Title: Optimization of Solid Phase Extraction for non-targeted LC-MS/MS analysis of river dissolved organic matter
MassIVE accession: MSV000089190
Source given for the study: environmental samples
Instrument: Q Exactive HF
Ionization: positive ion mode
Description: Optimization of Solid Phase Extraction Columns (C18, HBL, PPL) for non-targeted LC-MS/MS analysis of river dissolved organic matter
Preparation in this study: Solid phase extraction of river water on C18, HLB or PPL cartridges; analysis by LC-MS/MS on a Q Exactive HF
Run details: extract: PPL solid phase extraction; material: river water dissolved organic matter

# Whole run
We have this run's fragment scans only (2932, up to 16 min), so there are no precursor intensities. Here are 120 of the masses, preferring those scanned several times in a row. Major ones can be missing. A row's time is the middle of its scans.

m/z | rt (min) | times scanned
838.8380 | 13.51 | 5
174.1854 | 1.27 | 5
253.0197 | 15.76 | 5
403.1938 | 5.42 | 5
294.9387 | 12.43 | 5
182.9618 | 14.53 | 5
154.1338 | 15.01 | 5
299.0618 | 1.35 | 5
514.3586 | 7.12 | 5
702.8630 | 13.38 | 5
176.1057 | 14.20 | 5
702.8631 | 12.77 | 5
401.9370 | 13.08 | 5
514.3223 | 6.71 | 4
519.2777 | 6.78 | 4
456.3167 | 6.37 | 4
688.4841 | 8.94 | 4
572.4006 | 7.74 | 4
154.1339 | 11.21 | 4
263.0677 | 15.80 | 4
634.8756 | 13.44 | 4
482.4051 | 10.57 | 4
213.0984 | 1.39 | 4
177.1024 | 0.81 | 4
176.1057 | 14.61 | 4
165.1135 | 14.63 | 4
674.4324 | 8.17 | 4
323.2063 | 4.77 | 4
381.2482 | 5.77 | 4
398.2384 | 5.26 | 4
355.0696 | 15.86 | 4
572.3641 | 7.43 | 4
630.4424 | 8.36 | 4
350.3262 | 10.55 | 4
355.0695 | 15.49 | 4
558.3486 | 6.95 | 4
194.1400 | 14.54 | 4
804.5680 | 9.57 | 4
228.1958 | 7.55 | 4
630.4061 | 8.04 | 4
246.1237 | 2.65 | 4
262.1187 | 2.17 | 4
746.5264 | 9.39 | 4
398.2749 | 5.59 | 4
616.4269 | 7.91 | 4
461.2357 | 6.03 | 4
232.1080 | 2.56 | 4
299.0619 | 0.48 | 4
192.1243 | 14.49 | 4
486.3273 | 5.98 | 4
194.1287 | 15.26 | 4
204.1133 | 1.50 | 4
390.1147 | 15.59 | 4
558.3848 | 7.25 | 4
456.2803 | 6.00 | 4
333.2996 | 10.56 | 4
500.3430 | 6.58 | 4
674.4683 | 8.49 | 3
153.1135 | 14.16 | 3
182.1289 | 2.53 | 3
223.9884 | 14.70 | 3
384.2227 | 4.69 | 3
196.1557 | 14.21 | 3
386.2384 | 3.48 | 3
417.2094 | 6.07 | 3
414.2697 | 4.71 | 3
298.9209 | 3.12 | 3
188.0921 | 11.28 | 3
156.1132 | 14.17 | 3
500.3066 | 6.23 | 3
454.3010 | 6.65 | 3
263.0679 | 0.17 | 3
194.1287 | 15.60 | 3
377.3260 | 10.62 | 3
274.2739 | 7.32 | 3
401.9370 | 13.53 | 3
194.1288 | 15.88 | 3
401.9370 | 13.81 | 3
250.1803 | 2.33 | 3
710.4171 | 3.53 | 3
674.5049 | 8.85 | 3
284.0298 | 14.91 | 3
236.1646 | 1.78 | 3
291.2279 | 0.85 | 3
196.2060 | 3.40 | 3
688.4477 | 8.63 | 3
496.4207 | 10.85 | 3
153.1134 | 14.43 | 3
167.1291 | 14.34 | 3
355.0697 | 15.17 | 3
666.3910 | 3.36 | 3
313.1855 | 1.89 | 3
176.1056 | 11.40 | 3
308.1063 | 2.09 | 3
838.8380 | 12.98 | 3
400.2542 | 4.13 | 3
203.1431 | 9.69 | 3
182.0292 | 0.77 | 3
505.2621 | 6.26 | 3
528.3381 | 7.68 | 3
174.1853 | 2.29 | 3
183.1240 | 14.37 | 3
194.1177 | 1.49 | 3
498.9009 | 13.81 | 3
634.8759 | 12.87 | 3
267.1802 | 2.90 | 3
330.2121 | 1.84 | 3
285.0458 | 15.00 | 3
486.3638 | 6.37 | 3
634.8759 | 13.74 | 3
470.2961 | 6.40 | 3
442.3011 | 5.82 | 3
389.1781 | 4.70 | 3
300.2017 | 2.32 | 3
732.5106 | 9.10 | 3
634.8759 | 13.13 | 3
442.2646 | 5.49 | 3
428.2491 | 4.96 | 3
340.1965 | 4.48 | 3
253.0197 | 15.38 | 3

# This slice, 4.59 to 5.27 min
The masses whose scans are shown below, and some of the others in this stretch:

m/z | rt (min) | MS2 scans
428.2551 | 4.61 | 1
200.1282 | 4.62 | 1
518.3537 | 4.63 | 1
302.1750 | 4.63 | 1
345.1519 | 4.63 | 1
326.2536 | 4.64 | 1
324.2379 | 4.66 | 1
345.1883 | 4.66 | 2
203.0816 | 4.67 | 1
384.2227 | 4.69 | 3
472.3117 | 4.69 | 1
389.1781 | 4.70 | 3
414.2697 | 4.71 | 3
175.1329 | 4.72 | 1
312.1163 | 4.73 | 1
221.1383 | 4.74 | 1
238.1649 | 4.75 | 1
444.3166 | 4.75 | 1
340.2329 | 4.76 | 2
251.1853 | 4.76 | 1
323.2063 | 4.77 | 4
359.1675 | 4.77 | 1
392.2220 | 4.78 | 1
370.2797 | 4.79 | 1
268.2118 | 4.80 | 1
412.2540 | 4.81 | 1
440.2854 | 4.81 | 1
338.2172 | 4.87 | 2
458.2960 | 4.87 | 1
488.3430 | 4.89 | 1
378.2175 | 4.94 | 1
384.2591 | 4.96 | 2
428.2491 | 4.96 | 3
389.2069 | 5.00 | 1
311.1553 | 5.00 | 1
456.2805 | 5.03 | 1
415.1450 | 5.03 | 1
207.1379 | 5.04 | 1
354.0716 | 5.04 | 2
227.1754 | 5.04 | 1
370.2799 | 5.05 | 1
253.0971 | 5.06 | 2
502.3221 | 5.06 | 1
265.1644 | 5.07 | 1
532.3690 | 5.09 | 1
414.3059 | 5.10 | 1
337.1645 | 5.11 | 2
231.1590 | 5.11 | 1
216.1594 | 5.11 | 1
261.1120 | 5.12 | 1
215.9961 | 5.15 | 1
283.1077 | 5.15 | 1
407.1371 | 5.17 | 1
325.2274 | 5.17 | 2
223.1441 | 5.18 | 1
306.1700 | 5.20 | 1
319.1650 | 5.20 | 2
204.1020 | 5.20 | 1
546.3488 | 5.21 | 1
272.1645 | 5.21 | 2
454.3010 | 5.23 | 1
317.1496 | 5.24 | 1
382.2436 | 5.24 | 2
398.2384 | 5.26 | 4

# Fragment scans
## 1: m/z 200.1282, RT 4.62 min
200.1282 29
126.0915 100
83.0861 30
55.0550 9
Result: C10H18NO3+; most likely C10H17NO3 as [M+H]+. No structure assigned.

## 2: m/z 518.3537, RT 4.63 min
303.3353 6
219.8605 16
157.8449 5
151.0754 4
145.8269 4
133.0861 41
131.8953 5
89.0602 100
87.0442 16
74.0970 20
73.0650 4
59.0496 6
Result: C23H52NO11+; most likely C23H48O11 as [M+NH4]+. No structure assigned. Class: Organooxygen compounds.

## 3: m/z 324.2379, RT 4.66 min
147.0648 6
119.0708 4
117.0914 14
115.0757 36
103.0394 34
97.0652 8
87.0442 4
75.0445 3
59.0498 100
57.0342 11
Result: C15H34NO6+; most likely C15H30O6 as [M+NH4]+. No structure assigned.

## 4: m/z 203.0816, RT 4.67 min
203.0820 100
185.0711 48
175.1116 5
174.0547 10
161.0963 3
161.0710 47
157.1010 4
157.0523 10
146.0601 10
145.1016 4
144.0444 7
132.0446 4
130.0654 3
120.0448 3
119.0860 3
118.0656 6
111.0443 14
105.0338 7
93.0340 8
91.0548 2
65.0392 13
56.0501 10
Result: Ion formula C11H11N2O2+; adduct and structure open.

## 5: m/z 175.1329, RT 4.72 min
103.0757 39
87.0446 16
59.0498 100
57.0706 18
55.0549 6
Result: Ion formula C9H19O3+; adduct and structure open.

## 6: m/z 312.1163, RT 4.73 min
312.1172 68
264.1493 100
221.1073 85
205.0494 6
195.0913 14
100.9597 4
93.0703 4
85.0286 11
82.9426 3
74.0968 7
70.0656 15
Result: C17H18N3OS+; most likely C17H17N3OS as [M+H]+. No structure assigned. Class: Benzothiazepines.
Candidates for C17H17N3OS [M+H]+, with the chance of each: 6-piperazin-1-ylbenzo[b][1,4]benzothiazepine 11-oxide, O=S1c2ccccc2N=C(N2CCNCC2)c2ccccc21 0.59; something else 0.41

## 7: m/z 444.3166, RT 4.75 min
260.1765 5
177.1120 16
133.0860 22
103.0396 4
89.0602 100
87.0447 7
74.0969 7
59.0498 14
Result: C20H46NO9+; most likely C20H42O9 as [M+NH4]+. No structure assigned. Class: Organooxygen compounds.
Candidates for C20H42O9 [M+NH4]+, with the chance of each: CC(O)COC(C)COC(C)COC(C)COCCOCCOCCOCCO (in silico) 0.12; CC(CO)OCC(C)OCC(C)OCC(C)OCCOCCOCCOCCO (in silico) 0.09; something else 0.79

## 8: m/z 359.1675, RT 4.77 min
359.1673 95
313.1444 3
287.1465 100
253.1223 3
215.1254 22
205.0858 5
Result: C15H28NaO8+; most likely C15H28O8 as [M+Na]+. No structure assigned.
Candidates for C15H28O8 [M+Na]+, with the chance of each: C=COCCOCCOCCOCCOCCOCCC(=O)O 0.18; O=C(O)CCOCCOCCCCCOCCOCCC(=O)O (in silico) 0.03; something else 0.79

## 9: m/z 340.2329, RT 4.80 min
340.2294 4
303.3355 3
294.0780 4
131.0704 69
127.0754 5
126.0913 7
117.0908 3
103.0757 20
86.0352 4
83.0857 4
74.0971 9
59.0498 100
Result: C15H34NO7+; most likely C15H30O7 as [M+NH4]+. No structure assigned.
Candidates, with the chance of each: COCCOCCOCCOCCOCC(=O)OC(C)(C)C as [M+NH4]+ 0.07; COCCOCCOCCOCCOCCOCCOCCN as [M+H]+ 0.05; something else 0.88

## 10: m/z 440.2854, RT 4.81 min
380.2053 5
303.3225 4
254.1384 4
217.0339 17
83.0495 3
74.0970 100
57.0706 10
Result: Ion formula C20H42NO9+; adduct and structure open. This ion alone may not settle the call.

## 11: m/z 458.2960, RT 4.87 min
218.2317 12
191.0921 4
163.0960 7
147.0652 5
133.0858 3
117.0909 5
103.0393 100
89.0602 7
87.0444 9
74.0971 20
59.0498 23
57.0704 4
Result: C20H44NO10+; most likely C20H40O10 as [M+NH4]+. No structure assigned.
Candidates for C20H40O10 [M+NH4]+, with the chance of each: CC(C)(C)OC(=O)COCCOCCOCCOCCOCCOCCOCCO 0.44; CCCCOC(=O)COCCOCCOCCOCCOCCOCCOCCO 0.04; something else 0.52

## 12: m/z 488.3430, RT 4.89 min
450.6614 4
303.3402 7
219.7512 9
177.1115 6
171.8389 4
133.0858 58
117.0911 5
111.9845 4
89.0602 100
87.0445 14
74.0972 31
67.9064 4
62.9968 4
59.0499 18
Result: Ion formula C22H50NO10+; adduct and structure open. Class: Organooxygen compounds.

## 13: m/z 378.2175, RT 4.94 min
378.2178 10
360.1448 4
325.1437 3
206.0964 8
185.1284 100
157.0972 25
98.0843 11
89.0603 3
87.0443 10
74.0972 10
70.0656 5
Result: C23H28N3O2+; most likely C23H27N3O2 as [M+H]+. No structure assigned. Class: Benzazepines.
Candidates for C23H27N3O2 [M+H]+, with the chance of each: O=C(O)CN1CCN(CCCN2c3ccccc3C=Cc3ccccc32)CC1 (in silico) 0.22; something else 0.78

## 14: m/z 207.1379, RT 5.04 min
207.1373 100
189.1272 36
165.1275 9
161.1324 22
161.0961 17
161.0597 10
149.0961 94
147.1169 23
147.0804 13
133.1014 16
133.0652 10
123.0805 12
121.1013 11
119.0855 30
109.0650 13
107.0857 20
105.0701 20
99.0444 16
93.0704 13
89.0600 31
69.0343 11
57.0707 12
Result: Ion formula C13H19O2+; adduct and structure open.
Candidates for C13H18O2 [M+H]+, with the chance of each: 3,5,5-trimethyl-4-[(E)-3-oxobut-1-enyl]cyclohex-3-en-1-one, CC(=O)C=CC1=C(C)CC(=O)CC1(C)C 0.06; 4-Oxo-b-ionone, CC(=O)C=CC1=C(C)C(=O)CCC1(C)C 0.04; something else 0.90

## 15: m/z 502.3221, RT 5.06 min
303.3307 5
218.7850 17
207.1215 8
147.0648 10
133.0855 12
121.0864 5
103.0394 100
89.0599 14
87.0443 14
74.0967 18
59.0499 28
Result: C22H48NO11+; most likely C22H44O11 as [M+NH4]+. No structure assigned.
Candidates for C22H44O11 [M+NH4]+, with the chance of each: CC(C)(C)OC(=O)COCCOCCOCCOCCOCCOCCOCCOCCO 0.34; COCCOCCOCCOCCOCCOCCOCCOCCOCC(=O)OC(C)C (in silico) 0.06; something else 0.60

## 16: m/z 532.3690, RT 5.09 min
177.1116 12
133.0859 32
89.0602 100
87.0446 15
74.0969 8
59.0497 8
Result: C24H54NO11+; most likely C24H50O11 as [M+NH4]+. No structure assigned. Class: Organooxygen compounds.
Candidates for C24H50O11 [M+NH4]+, with the chance of each: CC(CO)OCC(C)OCC(C)OCC(C)OCCOCCOCCOCCOCCOCCO (in silico) 0.08; CCCCOCCOCCOCCOCCOCCOCCOCCOCCOCCOCCO 0.08; CCC(C)OCCOCCOCCOCCOCCOCCOCCOCCOCCOCCO 0.04; something else 0.80

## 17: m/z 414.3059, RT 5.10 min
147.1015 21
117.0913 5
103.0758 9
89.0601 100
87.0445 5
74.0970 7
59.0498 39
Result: C19H44NO8+; most likely C19H40O8 as [M+NH4]+. No structure assigned. Class: Organooxygen compounds.
Candidates for C19H40O8 [M+NH4]+, with the chance of each: CC(CO)OCC(C)OCC(C)OCC(C)OCC(C)OCCOCCO (in silico) 0.08; CC(O)COC(C)COC(C)COC(C)COC(C)COCCOCCO (in silico) 0.03; something else 0.89

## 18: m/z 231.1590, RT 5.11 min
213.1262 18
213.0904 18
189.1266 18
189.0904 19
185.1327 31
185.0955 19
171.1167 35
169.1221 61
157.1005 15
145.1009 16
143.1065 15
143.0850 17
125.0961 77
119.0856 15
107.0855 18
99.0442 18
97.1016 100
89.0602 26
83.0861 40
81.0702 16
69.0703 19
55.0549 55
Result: Ion formula C12H23O4+; adduct and structure open.

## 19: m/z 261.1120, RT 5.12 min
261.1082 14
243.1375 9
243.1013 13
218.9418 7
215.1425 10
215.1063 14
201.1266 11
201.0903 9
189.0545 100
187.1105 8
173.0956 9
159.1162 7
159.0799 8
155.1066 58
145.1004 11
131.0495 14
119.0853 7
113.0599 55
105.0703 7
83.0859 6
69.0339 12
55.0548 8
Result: Neutral losses: H2O to 243.1013, CH2O2 to 215.1063. C15H17O4+; most likely C15H16O4 as [M+H]+. No structure assigned. Class: Coumarins and derivatives.

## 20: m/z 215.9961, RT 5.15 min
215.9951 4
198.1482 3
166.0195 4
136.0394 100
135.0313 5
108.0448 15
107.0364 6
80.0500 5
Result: Tentative composition C7H6NO5S+.

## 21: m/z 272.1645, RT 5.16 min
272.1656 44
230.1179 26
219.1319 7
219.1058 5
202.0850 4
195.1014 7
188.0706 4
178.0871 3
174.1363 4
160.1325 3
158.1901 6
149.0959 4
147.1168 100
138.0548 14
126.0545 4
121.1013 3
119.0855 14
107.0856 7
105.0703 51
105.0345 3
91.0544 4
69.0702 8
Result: Ion formula C17H22NO2+; adduct and structure open.

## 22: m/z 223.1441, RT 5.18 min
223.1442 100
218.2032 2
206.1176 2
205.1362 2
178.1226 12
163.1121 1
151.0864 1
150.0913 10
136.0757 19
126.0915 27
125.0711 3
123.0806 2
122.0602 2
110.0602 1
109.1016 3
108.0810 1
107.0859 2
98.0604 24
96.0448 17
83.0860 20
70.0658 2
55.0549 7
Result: Ion formula C12H19N2O2+; adduct and structure open.

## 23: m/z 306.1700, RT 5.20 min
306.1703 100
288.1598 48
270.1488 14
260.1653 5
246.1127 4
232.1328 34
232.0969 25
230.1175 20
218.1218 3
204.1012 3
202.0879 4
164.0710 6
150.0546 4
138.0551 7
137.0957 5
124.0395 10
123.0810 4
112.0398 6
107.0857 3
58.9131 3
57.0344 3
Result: C17H24NO4+; most likely C17H23NO4 as [M+H]+. No structure assigned.

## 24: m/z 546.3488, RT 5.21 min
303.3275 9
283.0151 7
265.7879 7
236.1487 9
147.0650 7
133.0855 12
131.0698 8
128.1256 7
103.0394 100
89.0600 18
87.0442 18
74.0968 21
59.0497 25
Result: Ion formula C24H52NO12+; adduct and structure open. Class: Carboxylic acids and derivatives.

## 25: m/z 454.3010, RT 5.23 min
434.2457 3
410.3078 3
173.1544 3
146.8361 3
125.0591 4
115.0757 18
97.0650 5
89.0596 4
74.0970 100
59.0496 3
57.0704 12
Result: Low-mass fragments fit 115.0757 C6H11O2+, 57.0704 C4H9+.

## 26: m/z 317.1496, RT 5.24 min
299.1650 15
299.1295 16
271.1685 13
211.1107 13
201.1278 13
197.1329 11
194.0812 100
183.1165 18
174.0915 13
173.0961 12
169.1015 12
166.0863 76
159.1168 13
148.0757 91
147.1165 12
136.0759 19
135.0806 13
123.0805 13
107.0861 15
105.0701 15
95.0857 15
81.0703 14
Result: Low-mass fragments fit 166.0863 C9H12NO2+, 136.0759 C8H10NO+, 107.0861 C8H11+, 105.0701 C8H9+, 95.0857 C7H11+. Tentative formulas, best first: C17H21N2O4+, score 0.71. The first would be C17H20N2O4 as [M+H]+.

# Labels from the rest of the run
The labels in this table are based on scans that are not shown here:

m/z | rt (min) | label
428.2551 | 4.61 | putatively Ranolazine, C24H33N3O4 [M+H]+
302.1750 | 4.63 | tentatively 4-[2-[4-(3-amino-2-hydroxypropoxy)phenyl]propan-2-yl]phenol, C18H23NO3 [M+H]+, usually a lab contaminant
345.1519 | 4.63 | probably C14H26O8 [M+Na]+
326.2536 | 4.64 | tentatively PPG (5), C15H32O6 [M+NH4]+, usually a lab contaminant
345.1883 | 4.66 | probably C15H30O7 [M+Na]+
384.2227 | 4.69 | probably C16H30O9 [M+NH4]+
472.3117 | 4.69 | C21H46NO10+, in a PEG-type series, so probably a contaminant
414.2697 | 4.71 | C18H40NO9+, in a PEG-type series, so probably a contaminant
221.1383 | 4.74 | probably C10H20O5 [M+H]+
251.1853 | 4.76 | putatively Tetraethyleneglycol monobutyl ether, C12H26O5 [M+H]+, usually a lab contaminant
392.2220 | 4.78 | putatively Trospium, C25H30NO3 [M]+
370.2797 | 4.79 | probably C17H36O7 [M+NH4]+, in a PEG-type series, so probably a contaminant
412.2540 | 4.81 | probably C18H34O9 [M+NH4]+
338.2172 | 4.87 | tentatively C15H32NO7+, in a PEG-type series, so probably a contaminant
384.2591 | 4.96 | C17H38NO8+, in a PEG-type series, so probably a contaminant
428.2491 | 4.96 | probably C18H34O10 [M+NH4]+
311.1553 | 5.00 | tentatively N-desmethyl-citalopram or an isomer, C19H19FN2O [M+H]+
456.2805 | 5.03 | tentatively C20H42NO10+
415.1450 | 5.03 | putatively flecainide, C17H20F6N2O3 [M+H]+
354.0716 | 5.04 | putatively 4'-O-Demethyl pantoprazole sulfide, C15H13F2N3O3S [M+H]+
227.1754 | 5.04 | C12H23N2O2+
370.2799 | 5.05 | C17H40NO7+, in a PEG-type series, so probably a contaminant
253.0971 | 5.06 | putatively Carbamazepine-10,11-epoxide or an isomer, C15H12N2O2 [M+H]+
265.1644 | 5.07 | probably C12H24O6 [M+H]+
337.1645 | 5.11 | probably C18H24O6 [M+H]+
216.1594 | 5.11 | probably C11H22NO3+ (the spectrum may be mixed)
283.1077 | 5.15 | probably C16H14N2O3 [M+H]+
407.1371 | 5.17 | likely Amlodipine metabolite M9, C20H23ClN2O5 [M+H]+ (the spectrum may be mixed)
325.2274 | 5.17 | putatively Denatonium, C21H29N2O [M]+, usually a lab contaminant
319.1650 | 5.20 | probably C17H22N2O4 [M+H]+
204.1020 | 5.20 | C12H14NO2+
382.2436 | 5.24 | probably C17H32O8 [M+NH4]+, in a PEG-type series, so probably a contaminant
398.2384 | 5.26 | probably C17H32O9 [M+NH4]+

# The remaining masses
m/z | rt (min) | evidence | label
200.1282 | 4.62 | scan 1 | probably C10H17NO3 [M+H]+
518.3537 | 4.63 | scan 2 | probably C23H48O11 [M+NH4]+
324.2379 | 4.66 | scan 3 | probably C15H30O6 [M+NH4]+
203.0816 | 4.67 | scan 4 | C11H11N2O2+
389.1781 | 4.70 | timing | probably [M+Na]+ of the molecule that gives 384.2227 (C16H30O9)
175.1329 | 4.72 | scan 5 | C9H19O3+
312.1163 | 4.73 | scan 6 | probably C17H17N3OS [M+H]+
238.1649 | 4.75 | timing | probably [M+NH4]+ of the molecule that gives 221.1383 (C10H20O5)
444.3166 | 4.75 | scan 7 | probably C20H42O9 [M+NH4]+, in a PEG-type series, so probably a contaminant
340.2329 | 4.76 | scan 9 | probably C15H30O7 [M+NH4]+, in a PEG-type series, so probably a contaminant
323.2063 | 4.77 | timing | probably [M+H]+ of the molecule that gives 340.2329 (C15H30O7), in a PEG-type series, so probably a contaminant
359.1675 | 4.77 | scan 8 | probably C15H28O8 [M+Na]+
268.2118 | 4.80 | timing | probably [M+NH4]+ of the molecule that gives 251.1853 (putatively Tetraethyleneglycol monobutyl ether), usually a lab contaminant
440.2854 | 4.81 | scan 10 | probably C20H42NO9+
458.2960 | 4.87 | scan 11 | probably C20H40O10 [M+NH4]+, in a PEG-type series, so probably a contaminant
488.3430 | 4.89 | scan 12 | C22H50NO10+, in a PEG-type series, so probably a contaminant
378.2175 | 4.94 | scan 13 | probably C23H27N3O2 [M+H]+
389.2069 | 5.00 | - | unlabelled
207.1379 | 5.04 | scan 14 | C13H19O2+
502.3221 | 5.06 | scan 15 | probably C22H44O11 [M+NH4]+, in a PEG-type series, so probably a contaminant
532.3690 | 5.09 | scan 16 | probably C24H50O11 [M+NH4]+, in a PEG-type series, so probably a contaminant
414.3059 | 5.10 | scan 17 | probably C19H40O8 [M+NH4]+, in a PEG-type series, so probably a contaminant
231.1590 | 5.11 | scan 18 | C12H23O4+
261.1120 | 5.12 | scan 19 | probably C15H16O4 [M+H]+
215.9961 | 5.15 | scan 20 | tentatively C7H6NO5S+
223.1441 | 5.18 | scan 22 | C12H19N2O2+
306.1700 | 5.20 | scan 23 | probably C17H23NO4 [M+H]+
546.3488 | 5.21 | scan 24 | C24H52NO12+, in a PEG-type series, so probably a contaminant
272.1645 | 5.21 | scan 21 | C17H22NO2+
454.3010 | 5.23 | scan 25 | unlabelled
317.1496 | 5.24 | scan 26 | unlabelled

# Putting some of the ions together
- At 4.69 min, 2 masses probably come from one molecule, C16H30O9: 384.2227 [M+NH4]+ and 389.1781 [M+Na]+.
- At 4.74 min, 2 masses probably come from one molecule, C10H20O5: 221.1383 [M+H]+ and 238.1649 [M+NH4]+.
- At 4.76 min, 2 masses probably come from one molecule, C15H30O7, in a PEG-type series, so probably a contaminant: 340.2329 [M+NH4]+ and 323.2063 [M+H]+.
- At 4.76 min, 2 masses probably come from one molecule, putatively Tetraethyleneglycol monobutyl ether (C12H26O5), usually a lab contaminant: 251.1853 [M+H]+ and 268.2118 [M+NH4]+.